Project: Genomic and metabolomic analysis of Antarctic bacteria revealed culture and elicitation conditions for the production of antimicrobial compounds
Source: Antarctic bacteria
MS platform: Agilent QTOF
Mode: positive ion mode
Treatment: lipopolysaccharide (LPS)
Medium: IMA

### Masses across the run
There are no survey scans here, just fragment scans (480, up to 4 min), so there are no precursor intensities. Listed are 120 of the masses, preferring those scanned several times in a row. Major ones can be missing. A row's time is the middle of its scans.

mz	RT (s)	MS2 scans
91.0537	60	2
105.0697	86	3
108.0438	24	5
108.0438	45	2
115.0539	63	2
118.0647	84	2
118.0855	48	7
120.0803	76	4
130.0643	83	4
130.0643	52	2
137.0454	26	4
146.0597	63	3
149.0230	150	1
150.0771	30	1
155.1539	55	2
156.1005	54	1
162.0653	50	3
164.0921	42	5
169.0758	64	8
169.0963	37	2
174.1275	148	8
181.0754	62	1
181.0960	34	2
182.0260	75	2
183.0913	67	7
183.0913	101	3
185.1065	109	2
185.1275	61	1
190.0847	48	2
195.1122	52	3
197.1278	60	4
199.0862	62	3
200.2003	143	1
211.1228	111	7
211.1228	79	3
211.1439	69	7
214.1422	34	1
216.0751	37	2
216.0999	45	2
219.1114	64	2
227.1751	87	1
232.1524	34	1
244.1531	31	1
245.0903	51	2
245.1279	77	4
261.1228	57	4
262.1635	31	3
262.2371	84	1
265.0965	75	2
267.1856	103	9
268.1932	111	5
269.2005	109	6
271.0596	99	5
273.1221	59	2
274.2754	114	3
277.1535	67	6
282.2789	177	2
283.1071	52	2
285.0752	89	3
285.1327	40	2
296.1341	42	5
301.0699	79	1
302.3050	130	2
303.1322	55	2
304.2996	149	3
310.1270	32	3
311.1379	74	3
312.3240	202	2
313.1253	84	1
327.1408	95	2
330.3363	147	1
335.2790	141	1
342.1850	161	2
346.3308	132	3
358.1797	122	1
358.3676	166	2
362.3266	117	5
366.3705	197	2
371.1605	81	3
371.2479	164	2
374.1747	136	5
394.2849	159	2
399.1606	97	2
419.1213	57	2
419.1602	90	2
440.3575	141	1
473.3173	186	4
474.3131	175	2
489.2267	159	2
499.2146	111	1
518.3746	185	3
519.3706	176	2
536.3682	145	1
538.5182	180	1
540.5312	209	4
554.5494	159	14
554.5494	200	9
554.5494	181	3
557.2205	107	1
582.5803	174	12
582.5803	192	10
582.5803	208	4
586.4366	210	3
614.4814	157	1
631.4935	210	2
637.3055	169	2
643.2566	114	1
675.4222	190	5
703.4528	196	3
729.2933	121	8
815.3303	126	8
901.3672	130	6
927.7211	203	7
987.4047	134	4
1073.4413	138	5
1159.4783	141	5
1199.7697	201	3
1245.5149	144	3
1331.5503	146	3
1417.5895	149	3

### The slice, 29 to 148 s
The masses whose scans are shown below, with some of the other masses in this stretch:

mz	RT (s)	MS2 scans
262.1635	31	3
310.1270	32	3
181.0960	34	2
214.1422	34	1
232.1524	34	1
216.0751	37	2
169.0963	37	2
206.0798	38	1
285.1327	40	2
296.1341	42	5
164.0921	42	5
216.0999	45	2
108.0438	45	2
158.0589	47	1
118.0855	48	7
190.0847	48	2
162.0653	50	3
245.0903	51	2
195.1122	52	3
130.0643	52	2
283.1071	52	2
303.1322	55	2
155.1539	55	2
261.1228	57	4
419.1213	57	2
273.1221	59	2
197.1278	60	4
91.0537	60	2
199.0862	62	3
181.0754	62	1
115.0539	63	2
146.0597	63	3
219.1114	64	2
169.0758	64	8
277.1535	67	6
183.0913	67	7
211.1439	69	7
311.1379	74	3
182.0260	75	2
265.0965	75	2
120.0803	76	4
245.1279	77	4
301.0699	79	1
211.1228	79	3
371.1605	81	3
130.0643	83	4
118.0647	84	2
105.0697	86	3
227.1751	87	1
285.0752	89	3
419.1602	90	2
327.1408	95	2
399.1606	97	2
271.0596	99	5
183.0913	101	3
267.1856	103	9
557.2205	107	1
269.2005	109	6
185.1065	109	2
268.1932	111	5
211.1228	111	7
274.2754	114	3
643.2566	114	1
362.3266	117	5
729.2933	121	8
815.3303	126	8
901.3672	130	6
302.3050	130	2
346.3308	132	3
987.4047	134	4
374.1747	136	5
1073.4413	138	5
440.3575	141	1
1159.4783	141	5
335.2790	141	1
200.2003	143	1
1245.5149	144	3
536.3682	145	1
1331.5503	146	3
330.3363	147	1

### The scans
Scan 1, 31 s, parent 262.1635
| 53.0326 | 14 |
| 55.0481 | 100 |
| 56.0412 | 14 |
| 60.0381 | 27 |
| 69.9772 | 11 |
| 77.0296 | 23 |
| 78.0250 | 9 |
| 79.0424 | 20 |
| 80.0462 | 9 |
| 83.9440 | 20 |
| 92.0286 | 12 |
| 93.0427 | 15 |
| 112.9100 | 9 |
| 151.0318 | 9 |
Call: Best ion formula, uncertain: C12H24NO5+. This ion alone may not settle the call. Much of the strong signal is not assigned to this ion.

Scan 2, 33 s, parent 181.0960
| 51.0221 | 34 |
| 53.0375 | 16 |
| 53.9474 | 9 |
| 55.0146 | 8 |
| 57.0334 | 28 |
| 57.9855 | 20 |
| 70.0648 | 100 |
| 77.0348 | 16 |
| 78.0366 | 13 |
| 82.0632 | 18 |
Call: Best ion formula, uncertain: C9H13N2O2+. Confidence 0.89.

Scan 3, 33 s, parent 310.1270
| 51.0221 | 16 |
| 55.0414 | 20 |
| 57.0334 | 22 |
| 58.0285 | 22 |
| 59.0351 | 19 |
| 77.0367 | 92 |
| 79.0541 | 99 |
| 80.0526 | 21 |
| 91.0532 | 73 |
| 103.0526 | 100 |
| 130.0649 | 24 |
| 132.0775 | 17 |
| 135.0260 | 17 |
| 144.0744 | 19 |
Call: Best ion formula, uncertain: C15H20NO6+. Confidence 0.85.

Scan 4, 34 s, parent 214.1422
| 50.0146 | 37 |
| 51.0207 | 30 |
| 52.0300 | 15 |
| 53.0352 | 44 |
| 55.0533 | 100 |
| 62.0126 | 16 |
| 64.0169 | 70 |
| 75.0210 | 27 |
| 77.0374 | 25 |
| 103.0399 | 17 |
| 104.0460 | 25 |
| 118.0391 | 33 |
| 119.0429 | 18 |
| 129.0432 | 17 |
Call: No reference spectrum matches. Formula: undetermined. Small ions: 55.0533 C4H7+.

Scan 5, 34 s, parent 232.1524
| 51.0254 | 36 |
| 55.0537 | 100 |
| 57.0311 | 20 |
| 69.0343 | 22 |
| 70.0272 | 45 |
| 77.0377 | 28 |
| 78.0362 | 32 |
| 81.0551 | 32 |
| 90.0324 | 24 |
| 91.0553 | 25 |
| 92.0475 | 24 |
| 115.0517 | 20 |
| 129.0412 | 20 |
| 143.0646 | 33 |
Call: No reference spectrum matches. Formula: undetermined. Small ions: 70.0272 C3H4NO+, 55.0537 C4H7+.

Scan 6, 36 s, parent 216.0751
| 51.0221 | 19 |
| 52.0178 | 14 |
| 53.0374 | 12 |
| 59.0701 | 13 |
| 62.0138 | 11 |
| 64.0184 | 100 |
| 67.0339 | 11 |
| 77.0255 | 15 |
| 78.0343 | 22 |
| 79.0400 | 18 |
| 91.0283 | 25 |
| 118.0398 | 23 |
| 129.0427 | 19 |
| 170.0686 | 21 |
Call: Best ion formula, uncertain: C11H10N3O2+. A better scan would help confirm this. Confidence 0.82.

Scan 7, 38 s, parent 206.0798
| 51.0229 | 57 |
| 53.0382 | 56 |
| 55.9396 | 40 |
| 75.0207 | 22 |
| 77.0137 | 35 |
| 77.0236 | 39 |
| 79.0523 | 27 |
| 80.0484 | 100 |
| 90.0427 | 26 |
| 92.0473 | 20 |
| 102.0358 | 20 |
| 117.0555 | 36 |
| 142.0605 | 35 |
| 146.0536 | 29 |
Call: Ion C11H12NO3+, likely [M+H]+ of C11H11NO3; structure open. A better scan would help confirm this. Confidence 0.77.

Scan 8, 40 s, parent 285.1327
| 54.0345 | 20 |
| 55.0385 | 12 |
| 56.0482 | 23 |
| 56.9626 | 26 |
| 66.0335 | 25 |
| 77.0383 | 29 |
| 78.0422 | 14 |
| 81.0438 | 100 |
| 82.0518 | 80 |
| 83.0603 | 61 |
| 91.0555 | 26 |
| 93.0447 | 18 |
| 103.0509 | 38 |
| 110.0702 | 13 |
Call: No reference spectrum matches. Tentative formulas, best first: C15H17N4O2+ 0.30. Small ions: 83.0603 C4H7N2+, 56.0482 C3H6N+, 54.0345 C3H4N+.

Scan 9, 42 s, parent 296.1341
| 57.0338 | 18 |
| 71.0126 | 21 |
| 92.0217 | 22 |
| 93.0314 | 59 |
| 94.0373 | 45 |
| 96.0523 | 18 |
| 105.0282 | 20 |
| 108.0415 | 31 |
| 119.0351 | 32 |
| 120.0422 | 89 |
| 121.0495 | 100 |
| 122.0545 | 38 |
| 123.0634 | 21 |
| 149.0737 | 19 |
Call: Likely N6,N6-Dimethyladenosine, CN(C)c1ncnc2c1ncn2C1OC(CO)C(O)C1O (C12H17N5O4, [M+H]+). Confidence 0.74.
Possible structures for C12H17N5O4 [M+H]+ (probability): N6,N6-Dimethyladenosine, CN(C)c1ncnc2c1ncn2C1OC(CO)C(O)C1O, p=0.74; not listed, p=0.26

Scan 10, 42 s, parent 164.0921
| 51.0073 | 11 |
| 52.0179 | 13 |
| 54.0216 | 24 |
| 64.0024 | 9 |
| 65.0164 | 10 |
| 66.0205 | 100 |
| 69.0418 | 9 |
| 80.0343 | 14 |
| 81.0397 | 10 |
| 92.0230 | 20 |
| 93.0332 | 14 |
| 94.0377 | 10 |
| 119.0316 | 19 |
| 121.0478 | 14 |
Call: [M+H]+ of C7H9N5; a weak lead is 6-dimethylaminopurine, CN(C)c1ncnc2nc[nH]c12 or something close to it. Confidence 0.55.
Possible structures (probability): 6-dimethylaminopurine, CN(C)c1ncnc2nc[nH]c12 as [M+H]+, p=0.42; 3,9-dimethyladenine, Cn1cnc2c(N)nc[n+](C)c21 as [M]+, p=0.03; not listed, p=0.55

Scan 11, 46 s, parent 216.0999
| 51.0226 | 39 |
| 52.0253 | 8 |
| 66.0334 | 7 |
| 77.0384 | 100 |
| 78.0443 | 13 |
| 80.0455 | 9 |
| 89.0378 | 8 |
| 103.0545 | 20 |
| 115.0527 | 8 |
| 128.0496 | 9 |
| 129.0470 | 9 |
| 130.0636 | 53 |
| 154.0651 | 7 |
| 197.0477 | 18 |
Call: Best ion formula, uncertain: C13H14NO2+. Confidence 0.74.

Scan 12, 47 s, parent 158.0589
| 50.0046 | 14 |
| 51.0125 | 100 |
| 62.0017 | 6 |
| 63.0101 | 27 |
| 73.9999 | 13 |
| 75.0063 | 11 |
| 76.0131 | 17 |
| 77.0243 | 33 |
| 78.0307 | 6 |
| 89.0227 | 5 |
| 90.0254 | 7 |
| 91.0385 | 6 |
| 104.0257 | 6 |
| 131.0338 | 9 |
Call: Best ion formula, uncertain: C10H8NO+. A better scan would help confirm this. Much of the strong signal is not assigned to this ion.

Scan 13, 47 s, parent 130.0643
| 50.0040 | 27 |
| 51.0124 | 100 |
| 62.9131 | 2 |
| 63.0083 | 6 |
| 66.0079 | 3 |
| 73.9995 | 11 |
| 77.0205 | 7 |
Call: Best ion formula, uncertain: C9H8N+. Possibly formed in the source. Much of the strong signal is not assigned to this ion.

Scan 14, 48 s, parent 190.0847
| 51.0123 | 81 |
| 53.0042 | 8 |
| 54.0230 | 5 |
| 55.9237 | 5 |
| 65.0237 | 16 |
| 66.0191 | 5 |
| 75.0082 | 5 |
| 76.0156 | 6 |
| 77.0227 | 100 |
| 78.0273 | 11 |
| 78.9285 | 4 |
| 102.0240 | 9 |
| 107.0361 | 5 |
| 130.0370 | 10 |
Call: Composition C11H12NO2+; not identified further. A better scan would help confirm this. Much of the strong signal is not assigned to this ion.

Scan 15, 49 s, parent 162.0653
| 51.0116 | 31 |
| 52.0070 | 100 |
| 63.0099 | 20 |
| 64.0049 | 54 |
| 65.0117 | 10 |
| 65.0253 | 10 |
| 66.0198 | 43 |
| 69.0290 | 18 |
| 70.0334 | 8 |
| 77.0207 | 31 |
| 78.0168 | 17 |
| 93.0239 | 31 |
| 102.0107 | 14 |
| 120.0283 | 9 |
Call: Ion C8H8N3O+, likely [M+H]+ of C8H7N3O; structure open. A better scan would help confirm this. Confidence 0.78.
Possible structures for C8H7N3O [M+H]+ (probability): 1-([1,2,4]triazolo[1,5-a]pyridin-2-yl)ethanone, CC(=O)c1nc2ccccn2n1, p=0.13; not listed, p=0.87

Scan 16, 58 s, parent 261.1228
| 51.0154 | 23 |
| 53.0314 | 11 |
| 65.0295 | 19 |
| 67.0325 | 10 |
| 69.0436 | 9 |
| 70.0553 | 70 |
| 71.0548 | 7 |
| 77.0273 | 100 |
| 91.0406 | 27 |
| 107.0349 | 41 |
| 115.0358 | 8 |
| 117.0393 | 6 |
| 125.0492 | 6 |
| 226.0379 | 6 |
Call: Likely cyclo(tyrosyl-prolyl), O=C1NC(Cc2ccc(O)cc2)C(=O)N2CCCC12 or a close isomer (C14H16N2O3, [M+H]+). Confidence 0.86. Class: Carboxylic acids and derivatives. A better scan would help confirm this.

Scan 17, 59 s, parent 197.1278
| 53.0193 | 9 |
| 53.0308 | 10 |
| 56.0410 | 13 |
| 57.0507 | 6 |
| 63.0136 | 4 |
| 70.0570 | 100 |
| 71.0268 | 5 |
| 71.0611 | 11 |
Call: Best ion formula, uncertain: C10H17N2O2+. A better scan would help confirm this. Much of the strong signal is not assigned to this ion.

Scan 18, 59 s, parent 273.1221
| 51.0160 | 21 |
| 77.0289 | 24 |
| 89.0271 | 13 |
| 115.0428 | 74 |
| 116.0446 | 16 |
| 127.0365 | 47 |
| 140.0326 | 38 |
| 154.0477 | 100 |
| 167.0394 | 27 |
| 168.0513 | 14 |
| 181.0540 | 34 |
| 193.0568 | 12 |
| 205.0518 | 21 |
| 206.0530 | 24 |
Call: Composition C15H17N2O3+; not identified further. A better scan would help confirm this. Much of the strong signal is not assigned to this ion.

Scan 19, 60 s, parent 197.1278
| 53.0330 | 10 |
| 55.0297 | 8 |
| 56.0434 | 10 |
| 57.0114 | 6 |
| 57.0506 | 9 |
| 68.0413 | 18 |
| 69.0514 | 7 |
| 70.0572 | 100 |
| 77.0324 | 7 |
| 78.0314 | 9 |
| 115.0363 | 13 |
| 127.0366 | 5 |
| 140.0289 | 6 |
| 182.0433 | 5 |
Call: Best ion formula, uncertain: C10H17N2O2+. A better scan would help confirm this. Much of the strong signal is not assigned to this ion.

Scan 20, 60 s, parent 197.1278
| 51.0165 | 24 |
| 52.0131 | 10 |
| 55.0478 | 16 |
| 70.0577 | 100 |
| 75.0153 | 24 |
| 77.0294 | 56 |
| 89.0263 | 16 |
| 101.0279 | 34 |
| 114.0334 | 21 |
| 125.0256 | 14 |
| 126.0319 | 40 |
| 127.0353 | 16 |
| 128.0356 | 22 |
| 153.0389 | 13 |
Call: Best ion formula, uncertain: C10H17N2O2+. A better scan would help confirm this. Much of the strong signal is not assigned to this ion.

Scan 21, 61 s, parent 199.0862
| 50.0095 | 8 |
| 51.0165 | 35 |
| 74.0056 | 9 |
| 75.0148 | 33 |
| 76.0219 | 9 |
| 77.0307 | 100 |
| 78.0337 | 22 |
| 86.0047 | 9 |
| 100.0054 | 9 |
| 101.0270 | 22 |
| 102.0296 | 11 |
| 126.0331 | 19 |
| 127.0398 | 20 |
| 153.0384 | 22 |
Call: Composition C12H11N2O+; not identified further. A better scan would help confirm this. Much of the strong signal is not assigned to this ion.

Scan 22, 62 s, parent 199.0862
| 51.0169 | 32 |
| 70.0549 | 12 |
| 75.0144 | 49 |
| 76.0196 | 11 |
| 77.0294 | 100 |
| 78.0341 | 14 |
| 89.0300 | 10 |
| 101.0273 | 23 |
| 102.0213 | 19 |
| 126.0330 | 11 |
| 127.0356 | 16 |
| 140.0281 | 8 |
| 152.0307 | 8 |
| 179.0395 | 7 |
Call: Composition C12H11N2O+; not identified further. A better scan would help confirm this. Much of the strong signal is not assigned to this ion.

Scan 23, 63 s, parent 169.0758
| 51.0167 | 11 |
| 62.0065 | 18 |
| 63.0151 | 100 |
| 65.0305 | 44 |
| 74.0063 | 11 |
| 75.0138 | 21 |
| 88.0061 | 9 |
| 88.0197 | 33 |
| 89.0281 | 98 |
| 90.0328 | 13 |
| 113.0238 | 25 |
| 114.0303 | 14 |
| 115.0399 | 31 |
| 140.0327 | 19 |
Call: Composition C11H9N2+; not identified further. A better scan would help confirm this. Much of the strong signal is not assigned to this ion.

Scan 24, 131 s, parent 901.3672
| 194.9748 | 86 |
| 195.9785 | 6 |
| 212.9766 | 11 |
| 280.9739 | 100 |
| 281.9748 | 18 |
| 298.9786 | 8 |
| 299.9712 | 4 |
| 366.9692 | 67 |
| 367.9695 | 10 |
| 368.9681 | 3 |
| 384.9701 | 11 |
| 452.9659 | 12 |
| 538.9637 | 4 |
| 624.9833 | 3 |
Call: Likely CC(O)CC(=O)OC(C)CC(=O)OC(C)CC(=O)OC(C)CC(=O)OC(C)CC(=O)OC(C)CC(=O)OC(C)CC(=O)OC(C)CC(=O)OC(C)CC(=O)OC(C)CC(=O)O (C40H62O21, [M+Na]+). A better scan would help confirm this. Confidence 0.72.
Possible structures for C40H62O21 [M+Na]+ (probability): CC(O)CC(=O)OC(C)CC(=O)OC(C)CC(=O)OC(C)CC(=O)OC(C)CC(=O)OC(C)CC(=O)OC(C)CC(=O)OC(C)CC(=O)OC(C)CC(=O)OC(C)CC(=O)O, p=0.72; not listed, p=0.28

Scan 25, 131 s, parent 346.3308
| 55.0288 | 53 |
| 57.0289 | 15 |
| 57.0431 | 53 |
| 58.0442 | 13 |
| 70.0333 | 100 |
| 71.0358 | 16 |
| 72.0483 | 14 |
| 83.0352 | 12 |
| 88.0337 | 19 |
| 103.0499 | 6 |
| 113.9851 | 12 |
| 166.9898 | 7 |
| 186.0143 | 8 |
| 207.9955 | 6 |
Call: Best ion formula, uncertain: C20H44NO3+. A better scan would help confirm this. Much of the strong signal is not assigned to this ion.

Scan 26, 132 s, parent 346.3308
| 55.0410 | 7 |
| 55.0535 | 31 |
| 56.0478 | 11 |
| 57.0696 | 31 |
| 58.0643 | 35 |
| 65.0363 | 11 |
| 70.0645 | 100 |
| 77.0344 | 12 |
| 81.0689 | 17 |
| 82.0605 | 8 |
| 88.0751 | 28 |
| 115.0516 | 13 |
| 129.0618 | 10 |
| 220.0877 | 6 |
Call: Ion C20H44NO3+, likely [M+H]+ of C20H43NO3; structure open. Confidence 0.84.
Possible structures for C20H43NO3 [M+H]+ (probability): 2-[2-(2-hydroxyethoxy)ethyl-tetradecylamino]ethanol, CCCCCCCCCCCCCCN(CCO)CCOCCO, p=0.44; 2-[2-hydroxyethyl(2-tetradecoxyethyl)amino]ethanol, CCCCCCCCCCCCCCOCCN(CCO)CCO, p=0.25; not listed, p=0.31

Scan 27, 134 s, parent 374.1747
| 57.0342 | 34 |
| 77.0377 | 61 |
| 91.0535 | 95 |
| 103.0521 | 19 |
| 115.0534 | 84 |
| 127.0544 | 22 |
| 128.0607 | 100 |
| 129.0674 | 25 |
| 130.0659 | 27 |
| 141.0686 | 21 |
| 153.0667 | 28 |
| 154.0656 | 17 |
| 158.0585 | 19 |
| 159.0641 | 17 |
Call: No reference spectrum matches. Formula: undetermined. Small ions: 127.0544 C10H7+, 57.0342 C3H5O+.

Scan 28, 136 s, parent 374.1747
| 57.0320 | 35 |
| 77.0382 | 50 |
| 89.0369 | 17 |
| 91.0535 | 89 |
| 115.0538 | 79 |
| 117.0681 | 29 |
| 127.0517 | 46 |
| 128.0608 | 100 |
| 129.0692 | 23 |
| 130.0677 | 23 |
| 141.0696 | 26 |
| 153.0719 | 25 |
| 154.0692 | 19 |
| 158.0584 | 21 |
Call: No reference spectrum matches. Formula: undetermined. Small ions: 141.0696 C11H9+, 57.0320 C3H5O+.

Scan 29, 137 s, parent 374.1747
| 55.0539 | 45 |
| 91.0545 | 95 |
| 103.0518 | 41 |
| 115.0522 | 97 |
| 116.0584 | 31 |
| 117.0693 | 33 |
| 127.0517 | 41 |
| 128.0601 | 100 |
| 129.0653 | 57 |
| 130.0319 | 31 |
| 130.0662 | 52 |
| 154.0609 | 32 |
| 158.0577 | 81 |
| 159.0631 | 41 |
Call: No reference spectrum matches. Formula: undetermined. Small ions: 91.0545 C7H7+, 55.0539 C4H7+.

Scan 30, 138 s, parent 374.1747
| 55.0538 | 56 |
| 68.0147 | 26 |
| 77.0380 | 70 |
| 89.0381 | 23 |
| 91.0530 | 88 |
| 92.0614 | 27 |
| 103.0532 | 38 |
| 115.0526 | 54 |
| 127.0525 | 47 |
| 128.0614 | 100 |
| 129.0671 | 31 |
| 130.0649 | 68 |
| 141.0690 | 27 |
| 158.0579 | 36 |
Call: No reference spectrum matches. Formula: undetermined. Small ions: 130.0649 C9H8N+, 55.0538 C4H7+.

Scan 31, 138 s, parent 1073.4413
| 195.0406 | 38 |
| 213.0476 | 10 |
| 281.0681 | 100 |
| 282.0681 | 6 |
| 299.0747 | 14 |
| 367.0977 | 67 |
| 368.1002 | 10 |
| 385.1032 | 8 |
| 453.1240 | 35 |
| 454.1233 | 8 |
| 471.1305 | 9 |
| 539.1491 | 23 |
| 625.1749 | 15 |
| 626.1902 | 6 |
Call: Ion C48H74NaO25+, likely [M+Na]+ of C48H74O25; structure open. A better scan would help confirm this. Confidence 0.85.
Possible structures for C48H74O25 [M+Na]+ (probability): CC(O)CC(=O)OC(C)CC(=O)OC(C)CC(=O)OC(C)CC(=O)OC(C)CC(=O)OC(C)CC(=O)OC(C)CC(=O)OC(C)CC(=O)OC(C)CC(=O)OC(C)CC(=O)OC(C)CC(=O)OC(C)CC(=O)O (in silico), p=0.18; not listed, p=0.82

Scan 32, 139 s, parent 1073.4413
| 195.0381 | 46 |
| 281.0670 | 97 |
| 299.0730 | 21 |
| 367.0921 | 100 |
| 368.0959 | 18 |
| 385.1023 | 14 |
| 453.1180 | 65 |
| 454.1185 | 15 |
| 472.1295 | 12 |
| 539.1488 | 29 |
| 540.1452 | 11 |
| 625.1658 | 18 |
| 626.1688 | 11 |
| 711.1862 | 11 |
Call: Ion C48H74NaO25+, likely [M+Na]+ of C48H74O25; structure open. Confidence 0.85. Class: Carboxylic acids and derivatives. A better scan would help confirm this.
Possible structures for C48H74O25 [M+Na]+ (probability): CC(O)CC(=O)OC(C)CC(=O)OC(C)CC(=O)OC(C)CC(=O)OC(C)CC(=O)OC(C)CC(=O)OC(C)CC(=O)OC(C)CC(=O)OC(C)CC(=O)OC(C)CC(=O)OC(C)CC(=O)OC(C)CC(=O)O (in silico), p=0.18; not listed, p=0.82

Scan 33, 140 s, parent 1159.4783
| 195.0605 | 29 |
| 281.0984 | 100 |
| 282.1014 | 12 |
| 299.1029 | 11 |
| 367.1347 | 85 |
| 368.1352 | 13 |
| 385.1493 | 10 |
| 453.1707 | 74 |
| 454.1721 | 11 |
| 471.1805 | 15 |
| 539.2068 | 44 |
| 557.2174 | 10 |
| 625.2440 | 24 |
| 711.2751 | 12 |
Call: Ion C52H80NaO27+, likely [M+Na]+ of C52H80O27; structure open. Confidence 0.83.
Possible structures for C52H80O27 [M+Na]+ (probability): CC(O)CC(=O)OC(C)CC(=O)OC(C)CC(=O)OC(C)CC(=O)OC(C)CC(=O)OC(C)CC(=O)OC(C)CC(=O)OC(C)CC(=O)OC(C)CC(=O)OC(C)CC(=O)OC(C)CC(=O)OC(C)CC(=O)OC(C)CC(=O)O (in silico), p=0.18; not listed, p=0.82

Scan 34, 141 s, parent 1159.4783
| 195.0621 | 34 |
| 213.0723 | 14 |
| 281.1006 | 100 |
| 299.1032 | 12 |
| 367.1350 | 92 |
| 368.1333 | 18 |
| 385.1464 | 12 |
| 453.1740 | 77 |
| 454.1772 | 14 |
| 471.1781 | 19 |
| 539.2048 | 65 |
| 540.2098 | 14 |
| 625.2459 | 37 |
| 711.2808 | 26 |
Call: Ion C52H80NaO27+, likely [M+Na]+ of C52H80O27; structure open. Confidence 0.83.
Possible structures for C52H80O27 [M+Na]+ (probability): CC(O)CC(=O)OC(C)CC(=O)OC(C)CC(=O)OC(C)CC(=O)OC(C)CC(=O)OC(C)CC(=O)OC(C)CC(=O)OC(C)CC(=O)OC(C)CC(=O)OC(C)CC(=O)OC(C)CC(=O)OC(C)CC(=O)OC(C)CC(=O)O (in silico), p=0.18; not listed, p=0.82

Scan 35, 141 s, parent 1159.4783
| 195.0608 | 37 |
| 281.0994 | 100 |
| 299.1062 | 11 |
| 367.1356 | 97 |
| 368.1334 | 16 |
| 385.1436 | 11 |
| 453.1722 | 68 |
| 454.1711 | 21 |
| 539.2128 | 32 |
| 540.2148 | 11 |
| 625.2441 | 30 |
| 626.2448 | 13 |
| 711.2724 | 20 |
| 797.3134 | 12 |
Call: Ion C52H80NaO27+, likely [M+Na]+ of C52H80O27; structure open. Confidence 0.83.
Possible structures for C52H80O27 [M+Na]+ (probability): CC(O)CC(=O)OC(C)CC(=O)OC(C)CC(=O)OC(C)CC(=O)OC(C)CC(=O)OC(C)CC(=O)OC(C)CC(=O)OC(C)CC(=O)OC(C)CC(=O)OC(C)CC(=O)OC(C)CC(=O)OC(C)CC(=O)OC(C)CC(=O)O (in silico), p=0.18; not listed, p=0.82

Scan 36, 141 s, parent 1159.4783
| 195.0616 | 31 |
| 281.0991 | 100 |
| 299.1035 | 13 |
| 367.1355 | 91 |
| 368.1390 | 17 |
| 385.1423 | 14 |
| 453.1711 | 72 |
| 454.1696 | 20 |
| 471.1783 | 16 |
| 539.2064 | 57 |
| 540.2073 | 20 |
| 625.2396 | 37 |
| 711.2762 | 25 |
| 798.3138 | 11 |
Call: Ion C52H80NaO27+, likely [M+Na]+ of C52H80O27; structure open. Confidence 0.83.
Possible structures for C52H80O27 [M+Na]+ (probability): CC(O)CC(=O)OC(C)CC(=O)OC(C)CC(=O)OC(C)CC(=O)OC(C)CC(=O)OC(C)CC(=O)OC(C)CC(=O)OC(C)CC(=O)OC(C)CC(=O)OC(C)CC(=O)OC(C)CC(=O)OC(C)CC(=O)OC(C)CC(=O)O (in silico), p=0.18; not listed, p=0.82

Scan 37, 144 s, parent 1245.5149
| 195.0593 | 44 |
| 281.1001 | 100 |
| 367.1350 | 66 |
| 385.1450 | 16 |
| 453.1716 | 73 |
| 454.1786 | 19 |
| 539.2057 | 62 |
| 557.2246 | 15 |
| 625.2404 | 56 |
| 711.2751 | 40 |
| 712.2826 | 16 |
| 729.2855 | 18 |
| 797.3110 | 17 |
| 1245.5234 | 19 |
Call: Ion C56H86NaO29+, likely [M+Na]+ of C56H86O29; structure open. Confidence 0.90.
Possible structures for C56H86O29 [M+Na]+ (probability): CC(O)CC(=O)OC(C)CC(=O)OC(C)CC(=O)OC(C)CC(=O)OC(C)CC(=O)OC(C)CC(=O)OC(C)CC(=O)OC(C)CC(=O)OC(C)CC(=O)OC(C)CC(=O)OC(C)CC(=O)OC(C)CC(=O)OC(C)CC(=O)OC(C)CC(=O)O (in silico), p=0.22; not listed, p=0.78

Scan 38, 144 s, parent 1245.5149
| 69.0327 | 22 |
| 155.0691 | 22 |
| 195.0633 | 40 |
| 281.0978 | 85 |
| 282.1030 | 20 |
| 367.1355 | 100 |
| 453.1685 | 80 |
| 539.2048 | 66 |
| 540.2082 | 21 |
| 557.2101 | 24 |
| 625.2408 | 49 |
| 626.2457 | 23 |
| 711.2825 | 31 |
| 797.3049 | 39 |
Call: Ion C56H86NaO29+, likely [M+Na]+ of C56H86O29; structure open. Confidence 0.89.
Possible structures for C56H86O29 [M+Na]+ (probability): CC(O)CC(=O)OC(C)CC(=O)OC(C)CC(=O)OC(C)CC(=O)OC(C)CC(=O)OC(C)CC(=O)OC(C)CC(=O)OC(C)CC(=O)OC(C)CC(=O)OC(C)CC(=O)OC(C)CC(=O)OC(C)CC(=O)OC(C)CC(=O)OC(C)CC(=O)O (in silico), p=0.22; not listed, p=0.78

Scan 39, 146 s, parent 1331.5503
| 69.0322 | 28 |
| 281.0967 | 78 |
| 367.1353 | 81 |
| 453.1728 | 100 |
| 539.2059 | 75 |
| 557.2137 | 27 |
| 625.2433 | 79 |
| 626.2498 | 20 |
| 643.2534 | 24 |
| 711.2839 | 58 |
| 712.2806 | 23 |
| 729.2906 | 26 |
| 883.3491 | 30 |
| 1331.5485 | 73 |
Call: Best ion formula, uncertain: C60H92NaO31+. Confidence 0.71.

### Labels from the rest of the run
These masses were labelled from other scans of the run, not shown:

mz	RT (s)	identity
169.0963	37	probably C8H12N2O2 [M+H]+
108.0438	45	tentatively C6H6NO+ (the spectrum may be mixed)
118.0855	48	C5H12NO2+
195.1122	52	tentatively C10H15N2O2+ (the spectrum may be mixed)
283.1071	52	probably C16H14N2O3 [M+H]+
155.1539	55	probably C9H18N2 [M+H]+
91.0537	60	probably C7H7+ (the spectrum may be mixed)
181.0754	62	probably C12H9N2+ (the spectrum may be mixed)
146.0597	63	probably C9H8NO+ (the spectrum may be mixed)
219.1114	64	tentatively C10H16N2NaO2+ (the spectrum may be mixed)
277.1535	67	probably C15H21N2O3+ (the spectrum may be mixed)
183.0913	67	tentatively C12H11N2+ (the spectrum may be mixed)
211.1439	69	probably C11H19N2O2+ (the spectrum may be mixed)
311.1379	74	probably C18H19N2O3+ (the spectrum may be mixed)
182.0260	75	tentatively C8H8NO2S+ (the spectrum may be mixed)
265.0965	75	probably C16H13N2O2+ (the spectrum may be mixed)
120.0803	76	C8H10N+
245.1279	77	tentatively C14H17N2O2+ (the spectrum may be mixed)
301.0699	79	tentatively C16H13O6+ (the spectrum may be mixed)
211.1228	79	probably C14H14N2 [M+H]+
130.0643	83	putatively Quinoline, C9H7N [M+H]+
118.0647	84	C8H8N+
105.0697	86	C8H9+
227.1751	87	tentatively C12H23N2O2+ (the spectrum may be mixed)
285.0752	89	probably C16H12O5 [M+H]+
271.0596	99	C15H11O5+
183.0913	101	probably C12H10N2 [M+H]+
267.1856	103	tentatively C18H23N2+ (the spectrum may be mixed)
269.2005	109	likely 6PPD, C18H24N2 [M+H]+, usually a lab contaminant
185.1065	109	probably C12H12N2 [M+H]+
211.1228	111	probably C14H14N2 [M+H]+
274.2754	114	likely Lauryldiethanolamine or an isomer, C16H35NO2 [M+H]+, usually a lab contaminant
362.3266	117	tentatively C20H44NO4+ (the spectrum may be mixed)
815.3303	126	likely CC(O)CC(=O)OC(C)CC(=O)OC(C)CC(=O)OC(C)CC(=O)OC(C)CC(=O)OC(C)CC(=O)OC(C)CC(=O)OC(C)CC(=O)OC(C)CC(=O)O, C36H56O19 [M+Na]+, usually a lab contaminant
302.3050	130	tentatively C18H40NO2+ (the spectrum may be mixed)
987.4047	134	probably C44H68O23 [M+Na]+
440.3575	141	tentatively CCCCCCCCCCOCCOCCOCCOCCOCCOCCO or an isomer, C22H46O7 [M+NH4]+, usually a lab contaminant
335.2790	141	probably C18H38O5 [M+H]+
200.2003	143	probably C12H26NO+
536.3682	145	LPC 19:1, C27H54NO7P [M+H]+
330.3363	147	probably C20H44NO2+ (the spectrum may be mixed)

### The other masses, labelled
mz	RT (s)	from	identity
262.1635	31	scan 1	tentatively C12H24NO5+ (the spectrum may be mixed)
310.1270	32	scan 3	tentatively C15H20NO6+
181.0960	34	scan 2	tentatively C9H13N2O2+
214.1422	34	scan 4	no label
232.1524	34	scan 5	no label
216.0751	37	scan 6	tentatively C11H10N3O2+
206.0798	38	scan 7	probably C11H11NO3 [M+H]+
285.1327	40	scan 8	no label
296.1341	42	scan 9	likely N6,N6-Dimethyladenosine, C12H17N5O4 [M+H]+
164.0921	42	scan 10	tentatively 6-dimethylaminopurine or an isomer, C7H9N5 [M+H]+
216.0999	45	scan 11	tentatively C13H14NO2+
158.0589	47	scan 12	tentatively C10H8NO+ (the spectrum may be mixed)
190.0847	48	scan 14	probably C11H12NO2+ (the spectrum may be mixed)
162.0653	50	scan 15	probably C8H7N3O [M+H]+
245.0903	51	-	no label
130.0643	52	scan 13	tentatively C9H8N+ (the spectrum may be mixed)
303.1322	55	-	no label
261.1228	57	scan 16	likely cyclo(tyrosyl-prolyl) or an isomer, C14H16N2O3 [M+H]+
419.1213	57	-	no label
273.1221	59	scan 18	probably C15H17N2O3+ (the spectrum may be mixed)
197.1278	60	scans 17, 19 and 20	tentatively C10H17N2O2+ (the spectrum may be mixed)
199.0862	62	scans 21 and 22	probably C12H11N2O+ (the spectrum may be mixed)
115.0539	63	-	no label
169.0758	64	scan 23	probably C11H9N2+ (the spectrum may be mixed)
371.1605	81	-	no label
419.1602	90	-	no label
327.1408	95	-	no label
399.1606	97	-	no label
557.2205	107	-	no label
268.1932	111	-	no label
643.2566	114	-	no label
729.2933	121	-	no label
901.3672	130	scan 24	likely CC(O)CC(=O)OC(C)CC(=O)OC(C)CC(=O)OC(C)CC(=O)OC(C)CC(=O)OC(C)CC(=O)OC(C)CC(=O)OC(C)CC(=O)OC(C)CC(=O)OC(C)CC(=O)O, C40H62O21 [M+Na]+
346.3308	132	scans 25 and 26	probably C20H43NO3 [M+H]+
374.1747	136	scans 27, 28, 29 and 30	no label
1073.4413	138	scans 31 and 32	probably C48H74O25 [M+Na]+
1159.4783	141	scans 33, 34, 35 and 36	probably C52H80O27 [M+Na]+
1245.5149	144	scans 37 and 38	probably C56H86O29 [M+Na]+
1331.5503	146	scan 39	tentatively C60H92NaO31+